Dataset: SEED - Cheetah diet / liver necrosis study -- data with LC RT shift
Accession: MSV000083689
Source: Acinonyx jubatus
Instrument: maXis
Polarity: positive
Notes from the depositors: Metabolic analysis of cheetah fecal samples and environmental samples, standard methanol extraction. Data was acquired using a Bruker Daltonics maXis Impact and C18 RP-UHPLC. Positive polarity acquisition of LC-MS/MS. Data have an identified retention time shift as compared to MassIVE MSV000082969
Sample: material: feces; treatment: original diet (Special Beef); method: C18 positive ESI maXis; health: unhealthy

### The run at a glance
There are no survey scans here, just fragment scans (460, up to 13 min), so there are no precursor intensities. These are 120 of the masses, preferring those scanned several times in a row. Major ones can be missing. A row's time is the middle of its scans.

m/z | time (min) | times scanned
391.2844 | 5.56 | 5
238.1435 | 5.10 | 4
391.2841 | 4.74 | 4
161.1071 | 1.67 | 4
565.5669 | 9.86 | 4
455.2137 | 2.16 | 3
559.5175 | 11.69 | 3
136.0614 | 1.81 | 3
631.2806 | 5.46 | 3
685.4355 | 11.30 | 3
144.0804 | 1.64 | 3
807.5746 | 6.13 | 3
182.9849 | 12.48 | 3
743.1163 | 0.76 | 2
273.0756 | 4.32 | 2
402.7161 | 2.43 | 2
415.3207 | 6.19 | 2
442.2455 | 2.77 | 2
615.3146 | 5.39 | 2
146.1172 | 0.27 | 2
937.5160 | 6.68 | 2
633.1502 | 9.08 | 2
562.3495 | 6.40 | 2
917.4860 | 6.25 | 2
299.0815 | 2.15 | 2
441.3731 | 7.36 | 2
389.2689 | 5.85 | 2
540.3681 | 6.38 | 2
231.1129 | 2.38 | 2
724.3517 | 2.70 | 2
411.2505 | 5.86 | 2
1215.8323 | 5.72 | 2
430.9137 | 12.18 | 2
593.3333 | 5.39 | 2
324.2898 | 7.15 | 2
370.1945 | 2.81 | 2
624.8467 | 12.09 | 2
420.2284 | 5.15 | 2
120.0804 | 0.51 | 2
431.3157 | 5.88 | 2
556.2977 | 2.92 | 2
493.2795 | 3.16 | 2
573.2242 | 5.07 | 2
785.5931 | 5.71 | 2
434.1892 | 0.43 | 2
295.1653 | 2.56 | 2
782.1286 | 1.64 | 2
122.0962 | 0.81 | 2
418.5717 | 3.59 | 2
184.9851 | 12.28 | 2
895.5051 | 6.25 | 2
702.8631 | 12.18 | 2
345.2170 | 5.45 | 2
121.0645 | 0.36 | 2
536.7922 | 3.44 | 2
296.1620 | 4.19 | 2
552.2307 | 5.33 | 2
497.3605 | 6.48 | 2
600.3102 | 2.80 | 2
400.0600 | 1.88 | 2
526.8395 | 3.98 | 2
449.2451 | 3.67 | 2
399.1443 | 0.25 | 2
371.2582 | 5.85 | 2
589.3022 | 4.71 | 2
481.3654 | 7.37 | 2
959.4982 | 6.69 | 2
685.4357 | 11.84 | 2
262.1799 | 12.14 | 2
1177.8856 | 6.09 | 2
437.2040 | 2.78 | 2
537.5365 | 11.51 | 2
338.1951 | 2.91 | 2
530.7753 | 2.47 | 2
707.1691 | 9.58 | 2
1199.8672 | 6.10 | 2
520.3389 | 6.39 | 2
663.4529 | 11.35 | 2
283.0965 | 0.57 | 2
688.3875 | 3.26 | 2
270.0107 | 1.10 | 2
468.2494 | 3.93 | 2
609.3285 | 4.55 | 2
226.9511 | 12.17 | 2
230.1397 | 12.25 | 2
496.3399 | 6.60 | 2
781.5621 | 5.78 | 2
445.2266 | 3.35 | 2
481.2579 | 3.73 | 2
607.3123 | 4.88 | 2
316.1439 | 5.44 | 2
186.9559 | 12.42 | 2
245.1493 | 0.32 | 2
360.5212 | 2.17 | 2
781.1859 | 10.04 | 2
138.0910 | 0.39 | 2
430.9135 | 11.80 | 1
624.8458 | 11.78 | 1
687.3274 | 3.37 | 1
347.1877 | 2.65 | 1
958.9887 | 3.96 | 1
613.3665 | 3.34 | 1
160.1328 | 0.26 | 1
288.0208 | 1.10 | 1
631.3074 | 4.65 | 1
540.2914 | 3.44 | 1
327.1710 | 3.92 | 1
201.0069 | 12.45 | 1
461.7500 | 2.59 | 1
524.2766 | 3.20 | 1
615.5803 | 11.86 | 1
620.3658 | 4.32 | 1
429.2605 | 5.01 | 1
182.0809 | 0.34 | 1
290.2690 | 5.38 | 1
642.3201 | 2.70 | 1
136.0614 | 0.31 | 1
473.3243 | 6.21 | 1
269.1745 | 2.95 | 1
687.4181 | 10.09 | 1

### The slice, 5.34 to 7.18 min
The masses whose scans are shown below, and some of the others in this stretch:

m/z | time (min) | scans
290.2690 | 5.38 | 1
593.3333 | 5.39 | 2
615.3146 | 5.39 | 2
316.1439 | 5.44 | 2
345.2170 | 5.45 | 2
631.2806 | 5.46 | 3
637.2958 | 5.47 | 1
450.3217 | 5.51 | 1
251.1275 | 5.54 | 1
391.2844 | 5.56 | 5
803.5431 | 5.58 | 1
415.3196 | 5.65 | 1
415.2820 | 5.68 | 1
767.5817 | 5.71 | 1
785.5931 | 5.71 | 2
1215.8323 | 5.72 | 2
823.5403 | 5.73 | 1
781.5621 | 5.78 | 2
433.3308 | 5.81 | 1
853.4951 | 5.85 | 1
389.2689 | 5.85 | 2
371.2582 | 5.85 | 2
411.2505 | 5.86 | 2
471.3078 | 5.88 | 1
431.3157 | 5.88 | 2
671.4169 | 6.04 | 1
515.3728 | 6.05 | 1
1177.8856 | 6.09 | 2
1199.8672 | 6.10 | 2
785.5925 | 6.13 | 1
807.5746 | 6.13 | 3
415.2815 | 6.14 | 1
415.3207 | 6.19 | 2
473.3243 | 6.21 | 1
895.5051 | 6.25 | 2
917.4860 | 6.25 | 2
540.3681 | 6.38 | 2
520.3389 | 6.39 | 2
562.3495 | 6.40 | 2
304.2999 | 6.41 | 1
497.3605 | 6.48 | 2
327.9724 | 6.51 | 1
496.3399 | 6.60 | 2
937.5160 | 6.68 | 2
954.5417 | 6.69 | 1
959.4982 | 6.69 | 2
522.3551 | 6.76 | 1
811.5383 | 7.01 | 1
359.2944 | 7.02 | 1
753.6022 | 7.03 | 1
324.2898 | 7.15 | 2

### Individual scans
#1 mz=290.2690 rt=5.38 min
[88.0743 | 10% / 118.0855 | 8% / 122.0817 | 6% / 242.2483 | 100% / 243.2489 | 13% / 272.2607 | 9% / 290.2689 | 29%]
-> Best ion formula, uncertain: C16H36NO3+. Another ion of the same compound would help confirm this.

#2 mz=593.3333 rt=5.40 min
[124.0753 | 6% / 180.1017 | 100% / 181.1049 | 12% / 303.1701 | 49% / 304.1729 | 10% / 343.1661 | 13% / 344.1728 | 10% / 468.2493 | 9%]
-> [M+H]+ of C33H44N4O6; best candidate, uncertain: Urobilinogen, CCC1=C(C)C(Cc2[nH]c(Cc3[nH]c(CC4NC(=O)C(C)=C4CC)c(C)c3CCC(=O)O)c(CCC(=O)O)c2C)NC1=O. Likely class: Tetrapyrroles and derivatives.
Fragment ions:
344.1728 = C19H24N2O4+•
343.1661 = C22H21N3O+•
303.1701 = C17H23N2O3+
180.1017 = C10H14NO2+
124.0753 = C7H10NO+
Possible structures for C33H44N4O6 [M+H]+ (probability):
Urobilinogen, CCC1=C(C)C(Cc2[nH]c(Cc3[nH]c(CC4NC(=O)C(C)=C4CC)c(C)c3CCC(=O)O)c(CCC(=O)O)c2C)NC1=O 0.69
CCC1=C(C)C(Cc2[nH]c(Cc3[nH]c(CC4NC(=O)C(CC)=C4C)c(C)c3CCC(=O)O)c(CCC(=O)O)c2C)NC1=O 0.06
something else 0.25

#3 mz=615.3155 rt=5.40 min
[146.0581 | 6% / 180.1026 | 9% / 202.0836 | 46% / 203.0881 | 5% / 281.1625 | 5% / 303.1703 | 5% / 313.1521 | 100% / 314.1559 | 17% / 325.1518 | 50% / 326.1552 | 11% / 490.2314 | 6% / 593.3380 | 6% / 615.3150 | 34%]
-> Appears at about the same time as scan 2, and together they fit one molecule, C33H44N4O6, as [M+H]+ there and [M+Na]+ here. [M+Na]+ of C33H44N4O6; best candidate, uncertain: Urobilinogen, CCC1=C(C)C(Cc2[nH]c(Cc3[nH]c(CC4NC(=O)C(C)=C4CC)c(C)c3CCC(=O)O)c(CCC(=O)O)c2C)NC1=O. Likely class: Tetrapyrroles and derivatives.
Fragment ions:
615.3150 = C33H44N4NaO6+ precursor
325.1518 = C17H22N2NaO3+
313.1521 = C16H22N2NaO3+
281.1625 = C16H22N2NaO+
202.0836 = C10H13NNaO2+
Possible structures for C33H44N4O6 [M+Na]+ (probability):
Urobilinogen, CCC1=C(C)C(Cc2[nH]c(Cc3[nH]c(CC4NC(=O)C(C)=C4CC)c(C)c3CCC(=O)O)c(CCC(=O)O)c2C)NC1=O 0.55
CCC1=C(C)C(Cc2[nH]c(Cc3[nH]c(CC4NC(=O)C(CC)=C4C)c(C)c3CCC(=O)O)c(CCC(=O)O)c2C)NC1=O 0.16
something else 0.29

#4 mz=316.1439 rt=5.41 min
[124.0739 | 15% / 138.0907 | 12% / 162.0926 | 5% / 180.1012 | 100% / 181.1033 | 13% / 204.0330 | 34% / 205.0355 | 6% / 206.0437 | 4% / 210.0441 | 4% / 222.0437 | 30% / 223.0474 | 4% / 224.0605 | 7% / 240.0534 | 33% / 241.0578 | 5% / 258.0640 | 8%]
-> Probably not a sample metabolite as such: calcium adduct ion, CaC13H26NO5+.

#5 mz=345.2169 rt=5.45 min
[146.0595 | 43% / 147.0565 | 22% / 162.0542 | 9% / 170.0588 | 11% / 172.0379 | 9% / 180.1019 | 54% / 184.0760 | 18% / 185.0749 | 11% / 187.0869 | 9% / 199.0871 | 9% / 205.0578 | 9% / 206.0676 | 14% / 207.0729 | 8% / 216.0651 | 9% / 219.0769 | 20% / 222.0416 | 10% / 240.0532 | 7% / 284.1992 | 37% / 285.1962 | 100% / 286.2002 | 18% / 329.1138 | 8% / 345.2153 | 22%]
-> Likely formula C20H28N2O3 ([M+H]+, ion C20H29N2O3+). A better scan would help confirm this.
Fragment ions:
345.2153 = C20H29N2O3+ precursor
285.1962 = C18H25N2O+ (loss of C2H4O2)
284.1992 = C19H26NO+ (loss of CH3NO2)
216.0651 = C12H10NO3+
206.0676 = C10H10N2O3+•
199.0871 = C12H11N2O+
187.0869 = C11H11N2O+
184.0760 = C12H10NO+
180.1019 = C10H14NO2+
172.0379 = C10H6NO2+
170.0588 = C11H8NO+
162.0542 = C9H8NO2+
146.0595 = C9H8NO+

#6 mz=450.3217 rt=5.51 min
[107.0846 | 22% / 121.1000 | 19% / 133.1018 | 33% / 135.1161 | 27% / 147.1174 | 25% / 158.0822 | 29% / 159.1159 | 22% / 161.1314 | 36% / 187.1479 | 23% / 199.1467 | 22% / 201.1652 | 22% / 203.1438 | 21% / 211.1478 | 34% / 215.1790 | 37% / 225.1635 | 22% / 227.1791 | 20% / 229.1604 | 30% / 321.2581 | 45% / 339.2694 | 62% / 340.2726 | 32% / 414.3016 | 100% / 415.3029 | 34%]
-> Best ion formula, uncertain: C26H44NO5+. Another ion of the same compound would help confirm this.
Fragment ions:
321.2581 = C24H33+
227.1791 = C17H23+
225.1635 = C17H21+
215.1790 = C16H23+
211.1478 = C16H19+
199.1467 = C15H19+
187.1479 = C14H19+
161.1314 = C12H17+
159.1159 = C12H15+
147.1174 = C11H15+
135.1161 = C10H15+
133.1018 = C10H13+
121.1000 = C9H13+
107.0846 = C8H11+

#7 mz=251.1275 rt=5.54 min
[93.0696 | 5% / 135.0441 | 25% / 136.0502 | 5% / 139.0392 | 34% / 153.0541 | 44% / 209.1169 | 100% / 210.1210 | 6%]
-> Likely formula C14H18O4 ([M+H]+, ion C14H19O4+).
Fragment ions:
209.1169 = C12H17O3+ (loss of C2H2O)
153.0541 = C8H9O3+ (loss of C6H10O)
139.0392 = C7H7O3+
135.0441 = C8H7O2+
93.0696 = C7H9+

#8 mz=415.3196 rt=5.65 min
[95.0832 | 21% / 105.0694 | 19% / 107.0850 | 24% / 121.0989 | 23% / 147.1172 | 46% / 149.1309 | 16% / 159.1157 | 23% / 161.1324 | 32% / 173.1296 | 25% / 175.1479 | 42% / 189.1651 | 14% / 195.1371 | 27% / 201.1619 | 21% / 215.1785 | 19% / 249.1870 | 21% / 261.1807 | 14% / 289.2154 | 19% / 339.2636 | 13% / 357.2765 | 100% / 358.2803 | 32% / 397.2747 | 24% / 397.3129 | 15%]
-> Tentatively CC(CCC(=O)OCCCO)C1CCC2C3CCC4CC(O)CCC4(C)C3CC(O)C12C or a related isomer (C27H46O5, [M+H-2H2O]+). Likely class: Steroids and steroid derivatives.
Fragment ions:
357.2765 = C24H37O2+ (loss of C3H6O)
289.2154 = C19H29O2+
215.1785 = C16H23+
195.1371 = C12H19O2+
175.1479 = C13H19+
161.1324 = C12H17+
159.1157 = C12H15+
147.1172 = C11H15+
107.0850 = C8H11+
105.0694 = C8H9+
Possible structures (probability):
CC(CCC(=O)OCCCO)C1CCC2C3CCC4CC(O)CCC4(C)C3CC(O)C12C as [M+H-2H2O]+ 0.30
CC(CCC(=O)OCCCO)C1CCC2C3C(O)CC4CC(O)CCC4(C)C3CCC12C as [M+H-2H2O]+ 0.14
C=CCOC(=O)CCC(C)C1CCC2C3CCC4CC(O)CCC4(C)C3CC(O)C12C as [M+H-H2O]+ 0.07
COCCOC(=O)CCC(C)C1CCC2C3CCC4CC(O)CCC4(C)C3CC(O)C12C as [M+H-2H2O]+ 0.03
something else 0.46

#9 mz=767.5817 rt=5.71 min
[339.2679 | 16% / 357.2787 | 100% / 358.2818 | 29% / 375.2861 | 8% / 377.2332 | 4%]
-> Likely formula C48H78O7 ([M+H]+, ion C48H79O7+). Likely class: Steroids and steroid derivatives.
Fragment ions:
357.2787 = C24H37O2+
339.2679 = C24H35O+
Possible structures for C48H78O7 [M+H]+ (probability):
CC(CCC(=O)OC1CCC2(C)C(C1)CC(O)C1C2CCC2(C)C(C(C)CCC(=O)O)CCC12)C1CCC2C3C(O)CC4CC(O)CCC4(C)C3CCC12C 0.12
CC(CCC(=O)OC1CCC2(C)C(CCC3C2CC(O)C2(C)C(C(C)CCC(=O)O)CCC32)C1)C1CCC2C3CCC4CC(O)CCC4(C)C3CC(O)C12C 0.08
CC(CCC(=O)O)C1CCC2C3C(O)CC4CC(OC(=O)CCC(C)C5CCC6C7CCC8CC(O)CCC8(C)C7CC(O)C56C)CCC4(C)C3CCC12C 0.03
CC(CCC(=O)OC1CCC2(C)C(C1)CC(O)C1C2CCC2(C)C(C(C)CCC(=O)O)CCC12)C1CCC2C3CC(O)C4CC(O)CCC4(C)C3CCC12C 0.03
CC(CCC(=O)OC1CC2CC(O)CCC2(C)C2CCC3(C)C(C(C)CCC(=O)O)CCC3C12)C1CCC2C3C(O)CC4CC(O)CCC4(C)C3CCC12C 0.03
something else 0.71

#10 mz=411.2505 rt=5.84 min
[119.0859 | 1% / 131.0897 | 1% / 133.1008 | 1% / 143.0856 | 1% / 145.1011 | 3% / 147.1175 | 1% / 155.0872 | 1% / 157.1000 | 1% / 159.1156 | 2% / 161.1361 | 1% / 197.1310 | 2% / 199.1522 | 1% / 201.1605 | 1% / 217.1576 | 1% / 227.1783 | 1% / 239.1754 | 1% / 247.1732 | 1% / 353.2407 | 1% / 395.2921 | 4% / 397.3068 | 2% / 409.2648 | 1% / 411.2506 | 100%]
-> Best ion formula, uncertain: C24H36NaO4+.

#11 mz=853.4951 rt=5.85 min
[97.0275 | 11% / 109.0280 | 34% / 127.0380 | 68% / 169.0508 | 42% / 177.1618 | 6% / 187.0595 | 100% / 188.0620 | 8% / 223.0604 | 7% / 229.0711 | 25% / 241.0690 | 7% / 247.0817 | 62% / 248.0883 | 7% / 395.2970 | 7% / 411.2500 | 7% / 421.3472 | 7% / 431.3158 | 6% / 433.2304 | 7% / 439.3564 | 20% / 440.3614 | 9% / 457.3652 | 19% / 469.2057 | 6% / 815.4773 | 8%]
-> Likely formula C45H72O15 ([M+H]+, ion C45H73O15+).
Fragment ions:
815.4773 = C42H71O15+ (loss of C3H2)
469.2057 = C23H33O10+
457.3652 = C30H49O3+
439.3564 = C30H47O2+
431.3158 = C27H43O4+
223.0604 = C11H11O5+
187.0595 = C8H11O5+
127.0380 = C6H7O3+
109.0280 = C6H5O2+
97.0275 = C5H5O2+

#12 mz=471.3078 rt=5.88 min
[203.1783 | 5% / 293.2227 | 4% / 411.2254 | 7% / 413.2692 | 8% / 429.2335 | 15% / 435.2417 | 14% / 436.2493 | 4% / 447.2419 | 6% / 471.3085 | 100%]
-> Ion formula C27H44NaO5+; adduct and structure open. Another ion of the same compound would help confirm this.

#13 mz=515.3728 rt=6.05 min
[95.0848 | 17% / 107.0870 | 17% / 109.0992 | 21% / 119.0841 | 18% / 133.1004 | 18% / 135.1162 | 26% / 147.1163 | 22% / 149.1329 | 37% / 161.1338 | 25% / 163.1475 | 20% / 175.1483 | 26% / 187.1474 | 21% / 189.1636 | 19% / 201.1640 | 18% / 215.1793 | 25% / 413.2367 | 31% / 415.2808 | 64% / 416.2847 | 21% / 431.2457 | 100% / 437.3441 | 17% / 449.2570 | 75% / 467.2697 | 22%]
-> Best ion formula, uncertain: C32H51O5+.

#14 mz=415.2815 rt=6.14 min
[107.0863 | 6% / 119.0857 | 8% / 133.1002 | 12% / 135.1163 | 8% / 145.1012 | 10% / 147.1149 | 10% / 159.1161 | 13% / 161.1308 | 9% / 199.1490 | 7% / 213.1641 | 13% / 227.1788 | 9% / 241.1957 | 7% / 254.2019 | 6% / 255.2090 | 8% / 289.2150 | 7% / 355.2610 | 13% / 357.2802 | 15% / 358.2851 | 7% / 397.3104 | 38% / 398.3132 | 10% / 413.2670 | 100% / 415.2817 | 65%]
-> Ion formula C24H40NaO4+; adduct and structure open. May be an in-source fragment.

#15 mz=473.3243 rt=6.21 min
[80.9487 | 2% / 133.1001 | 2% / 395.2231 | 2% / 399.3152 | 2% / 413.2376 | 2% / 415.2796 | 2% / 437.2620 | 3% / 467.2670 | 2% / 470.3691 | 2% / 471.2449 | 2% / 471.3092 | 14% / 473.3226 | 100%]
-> Best ion formula, uncertain: C27H46NaO5+. A better scan would help confirm this.

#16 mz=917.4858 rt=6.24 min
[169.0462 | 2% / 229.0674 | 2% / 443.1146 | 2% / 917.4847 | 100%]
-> Best ion formula, uncertain: C47H74NaO16+. A better scan would help confirm this.
Fragment ions:
917.4847 = C47H74NaO16+ precursor
443.1146 = C17H24NaO12+
229.0674 = C8H14NaO6+
169.0462 = C6H10NaO4+

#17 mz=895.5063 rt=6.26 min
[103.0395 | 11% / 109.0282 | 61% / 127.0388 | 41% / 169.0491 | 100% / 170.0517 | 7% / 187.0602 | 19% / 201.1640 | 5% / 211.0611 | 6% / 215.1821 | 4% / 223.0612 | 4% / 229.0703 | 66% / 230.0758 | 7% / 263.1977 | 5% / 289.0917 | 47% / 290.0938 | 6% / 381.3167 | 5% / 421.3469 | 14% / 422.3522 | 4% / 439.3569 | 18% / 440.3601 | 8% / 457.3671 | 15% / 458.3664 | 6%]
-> Likely formula C47H74O16 ([M+H]+, ion C47H75O16+). Likely class: Prenol lipids.
Fragment ions:
457.3671 = C30H49O3+
439.3569 = C30H47O2+
421.3469 = C30H45O+
289.0917 = C12H17O8+
229.0703 = C10H13O6+
201.1640 = C15H21+
187.0602 = C8H11O5+
169.0491 = C8H9O4+
127.0388 = C6H7O3+
109.0282 = C6H5O2+
103.0395 = C4H7O3+

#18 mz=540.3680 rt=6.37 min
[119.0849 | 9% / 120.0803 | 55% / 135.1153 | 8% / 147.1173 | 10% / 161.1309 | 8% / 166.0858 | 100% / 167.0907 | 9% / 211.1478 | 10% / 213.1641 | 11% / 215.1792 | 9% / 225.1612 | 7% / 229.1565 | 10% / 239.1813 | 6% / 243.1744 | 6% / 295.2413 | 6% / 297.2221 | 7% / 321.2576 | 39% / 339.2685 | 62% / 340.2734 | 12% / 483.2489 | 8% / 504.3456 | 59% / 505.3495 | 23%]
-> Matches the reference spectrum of Phe-DCA. Formula C33H49NO5, ion [M+H]+, structure CC(CCC(=O)NC(Cc1ccccc1)C(=O)O)C1CCC2C3CCC4CC(O)CCC4(C)C3CC(O)C12C. The spectrum does not separate it from Phenylalanine conjugated chenodeoxycholic acid (CC(CCC(=O)NC(Cc1ccccc1)C(=O)O)C1CCC2C3C(O)CC4CC(O)CCC4(C)C3CCC12C).
Fragment ions:
504.3456 = C33H46NO3+ (loss of 2 H2O)
339.2685 = C24H35O+
321.2576 = C24H33+
243.1744 = C17H23O+
215.1792 = C16H23+
213.1641 = C16H21+
211.1478 = C16H19+
166.0858 = C9H12NO2+
147.1173 = C11H15+
120.0803 = C8H10N+
119.0849 = C9H11+

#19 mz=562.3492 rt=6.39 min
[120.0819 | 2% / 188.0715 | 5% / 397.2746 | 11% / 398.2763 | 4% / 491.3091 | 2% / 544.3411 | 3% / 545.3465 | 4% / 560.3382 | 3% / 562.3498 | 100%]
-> Comes out with scan 18, and the two masses fit one molecule, C33H49NO5, as [M+H]+ there and [M+Na]+ here. So this ion is probably C33H49NNaO5+.

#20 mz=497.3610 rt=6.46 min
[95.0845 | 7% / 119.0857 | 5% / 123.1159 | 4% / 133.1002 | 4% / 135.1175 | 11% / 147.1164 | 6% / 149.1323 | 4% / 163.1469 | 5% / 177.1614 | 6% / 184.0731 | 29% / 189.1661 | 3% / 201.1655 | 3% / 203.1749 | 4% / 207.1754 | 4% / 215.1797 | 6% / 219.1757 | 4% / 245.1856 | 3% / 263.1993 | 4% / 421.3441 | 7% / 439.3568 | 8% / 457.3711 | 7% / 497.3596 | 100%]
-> By mass alone: 149.1323 C11H17+, 147.1164 C11H15+, 123.1159 C9H15+, 119.0857 C9H11+.

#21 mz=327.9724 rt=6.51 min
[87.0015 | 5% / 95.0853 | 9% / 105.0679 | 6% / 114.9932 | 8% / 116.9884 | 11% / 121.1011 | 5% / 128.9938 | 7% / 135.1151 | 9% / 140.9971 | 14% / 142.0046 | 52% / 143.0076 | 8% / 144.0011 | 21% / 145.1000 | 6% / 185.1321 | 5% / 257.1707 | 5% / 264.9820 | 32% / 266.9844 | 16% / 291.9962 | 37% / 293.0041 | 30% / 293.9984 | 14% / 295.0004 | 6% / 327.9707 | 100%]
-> Losses from the precursor: HCl to 291.9962. By mass alone: 121.1011 C9H13+, 95.0853 C7H11+.

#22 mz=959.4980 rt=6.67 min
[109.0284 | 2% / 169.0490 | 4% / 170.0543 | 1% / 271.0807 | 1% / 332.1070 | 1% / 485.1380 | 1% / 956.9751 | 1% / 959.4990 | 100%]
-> Likely formula C49H76O17 ([M+Na]+, ion C49H76NaO17+). Another ion of the same compound would help confirm this.
Fragment ions:
959.4990 = C49H76NaO17+ precursor
485.1380 = C32H21O5+
271.0807 = C12H15O7+
169.0490 = C8H9O4+
109.0284 = C6H5O2+

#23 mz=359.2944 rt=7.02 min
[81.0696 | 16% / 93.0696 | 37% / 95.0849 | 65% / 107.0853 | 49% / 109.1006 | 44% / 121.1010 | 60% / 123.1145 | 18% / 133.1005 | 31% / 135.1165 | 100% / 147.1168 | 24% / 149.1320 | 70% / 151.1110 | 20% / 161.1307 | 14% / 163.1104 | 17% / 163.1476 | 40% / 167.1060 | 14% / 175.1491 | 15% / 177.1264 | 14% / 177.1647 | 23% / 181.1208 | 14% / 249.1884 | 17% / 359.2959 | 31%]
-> [M+H-H2O]+ of C24H40O3; best candidate, uncertain: Lithocholic acid, CC(CCC(=O)O)C1CCC2C3CCC4CC(O)CCC4(C)C3CCC12C. Likely class: Steroids and steroid derivatives.
Fragment ions:
359.2959 = C24H39O2+ precursor
181.1208 = C11H17O2+
177.1264 = C12H17O+
167.1060 = C10H15O2+
163.1476 = C12H19+
163.1104 = C11H15O+
151.1110 = C10H15O+
149.1320 = C11H17+
147.1168 = C11H15+
135.1165 = C10H15+
133.1005 = C10H13+
121.1010 = C9H13+
109.1006 = C8H13+
107.0853 = C8H11+
95.0849 = C7H11+
93.0696 = C7H9+
81.0696 = C6H9+
Possible structures for C24H40O3 [M+H-H2O]+ (probability):
Lithocholic acid, CC(CCC(=O)O)C1CCC2C3CCC4CC(O)CCC4(C)C3CCC12C 0.60
CC(CCC(=O)O)C1CCC2C3CCC4CCCC(O)C4(C)C3CCC12C 0.04
7alpha-Hydroxy-5beta-cholan-24-oic Acid, CC(CCC(=O)O)C1CCC2C3C(O)CC4CCCCC4(C)C3CCC12C 0.03
something else 0.33

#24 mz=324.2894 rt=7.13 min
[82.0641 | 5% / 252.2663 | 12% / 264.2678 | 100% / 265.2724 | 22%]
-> A weak lead: Cer 20:1;O2, C20H39NO3, [M+H-H2O]+. A better scan would help confirm this.
Fragment ions:
264.2678 = C18H34N+ (loss of C2H4O2)
82.0641 = C5H8N+

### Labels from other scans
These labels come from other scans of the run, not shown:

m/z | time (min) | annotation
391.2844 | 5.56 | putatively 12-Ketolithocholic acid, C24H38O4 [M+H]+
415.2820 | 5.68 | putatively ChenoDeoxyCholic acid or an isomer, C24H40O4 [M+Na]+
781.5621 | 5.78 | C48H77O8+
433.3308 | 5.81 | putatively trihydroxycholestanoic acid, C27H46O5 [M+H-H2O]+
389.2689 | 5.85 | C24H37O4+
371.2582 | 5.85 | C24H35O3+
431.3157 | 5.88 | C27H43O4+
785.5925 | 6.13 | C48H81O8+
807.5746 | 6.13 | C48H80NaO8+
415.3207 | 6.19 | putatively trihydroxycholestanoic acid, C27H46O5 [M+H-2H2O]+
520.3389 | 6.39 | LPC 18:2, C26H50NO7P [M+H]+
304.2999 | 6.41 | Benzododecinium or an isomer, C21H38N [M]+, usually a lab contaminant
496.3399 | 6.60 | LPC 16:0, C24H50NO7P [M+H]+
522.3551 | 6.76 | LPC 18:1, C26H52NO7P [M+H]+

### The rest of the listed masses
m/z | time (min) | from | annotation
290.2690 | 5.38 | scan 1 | tentatively C16H36NO3+
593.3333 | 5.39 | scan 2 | tentatively Urobilinogen, C33H44N4O6 [M+H]+
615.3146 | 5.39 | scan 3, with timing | probably [M+Na]+ of the molecule that gives 593.3333 (tentatively Urobilinogen)
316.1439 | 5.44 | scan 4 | probably a calcium adduct ion
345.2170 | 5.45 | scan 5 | probably C20H28N2O3 [M+H]+
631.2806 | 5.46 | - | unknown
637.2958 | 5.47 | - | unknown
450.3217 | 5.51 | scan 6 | tentatively C26H44NO5+
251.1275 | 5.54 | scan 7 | probably C14H18O4 [M+H]+
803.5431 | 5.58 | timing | probably [2M+Na]+ of the molecule that gives 391.2844 (putatively 12-Ketolithocholic acid)
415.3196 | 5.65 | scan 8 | tentatively CC(CCC(=O)OCCCO)C1CCC2C3CCC4CC(O)CCC4(C)C3CC(O)C12C or an isomer, C27H46O5 [M+H-2H2O]+
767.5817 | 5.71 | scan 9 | probably C48H78O7 [M+H]+
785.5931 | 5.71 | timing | probably [2M+H]+ of the molecule that gives 415.2820 (putatively ChenoDeoxyCholic acid or an isomer)
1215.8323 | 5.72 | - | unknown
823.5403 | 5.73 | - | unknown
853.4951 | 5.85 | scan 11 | probably C45H72O15 [M+H]+
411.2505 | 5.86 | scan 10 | tentatively C24H36NaO4+
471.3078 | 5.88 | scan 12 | probably C27H44NaO5+
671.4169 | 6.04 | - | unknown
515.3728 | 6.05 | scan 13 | tentatively C32H51O5+
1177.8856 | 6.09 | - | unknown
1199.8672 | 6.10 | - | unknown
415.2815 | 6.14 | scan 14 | probably C24H40NaO4+
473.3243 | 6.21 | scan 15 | tentatively C27H46NaO5+
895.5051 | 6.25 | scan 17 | probably C47H74O16 [M+H]+
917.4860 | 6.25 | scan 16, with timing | probably [M+Na]+ of the molecule that gives 895.5051 (C47H74O16)
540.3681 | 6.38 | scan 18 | putatively Phe-DCA or an isomer, C33H49NO5 [M+H]+
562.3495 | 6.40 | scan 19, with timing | probably [M+Na]+ of the molecule that gives 540.3681 (putatively Phe-DCA or an isomer)
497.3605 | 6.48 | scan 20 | unknown
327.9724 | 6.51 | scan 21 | unknown
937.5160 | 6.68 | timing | probably [M+H]+ of the molecule that gives 959.4982 (C49H76O17)
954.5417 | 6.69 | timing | probably [M+NH4]+ of the molecule that gives 959.4982 (C49H76O17)
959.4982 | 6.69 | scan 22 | probably C49H76O17 [M+Na]+
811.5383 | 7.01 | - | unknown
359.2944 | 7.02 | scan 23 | tentatively Lithocholic acid, C24H40O3 [M+H-H2O]+
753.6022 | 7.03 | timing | probably [2M+H]+ of the molecule that gives 359.2944 (tentatively Lithocholic acid)
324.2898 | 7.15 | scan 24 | tentatively Cer 20:1;O2, C20H39NO3 [M+H-H2O]+

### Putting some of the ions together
- At 5.39 min, 2 masses probably come from one molecule, tentatively Urobilinogen (C33H44N4O6): 593.3333 [M+H]+ and 615.3146 [M+Na]+.
- At 5.56 min, 2 masses probably come from one molecule, putatively 12-Ketolithocholic acid (C24H38O4): 391.2844 [M+H]+ and 803.5431 [2M+Na]+.
- At 5.68 min, 2 masses probably come from one molecule, putatively ChenoDeoxyCholic acid or an isomer (C24H40O4): 415.2820 [M+Na]+ and 785.5931 [2M+H]+.
- At 6.25 min, 2 masses probably come from one molecule, C47H74O16: 895.5051 [M+H]+ and 917.4860 [M+Na]+.
- At 6.38 min, 2 masses probably come from one molecule, putatively Phe-DCA or an isomer (C33H49NO5): 540.3681 [M+H]+ and 562.3495 [M+Na]+.
- At 6.69 min, 3 masses probably come from one molecule, C49H76O17: 959.4982 [M+Na]+, 937.5160 [M+H]+ and 954.5417 [M+NH4]+.
- At 7.02 min, 2 masses probably come from one molecule, tentatively Lithocholic acid (C24H40O3): 359.2944 [M+H-H2O]+ and 753.6022 [2M+H]+.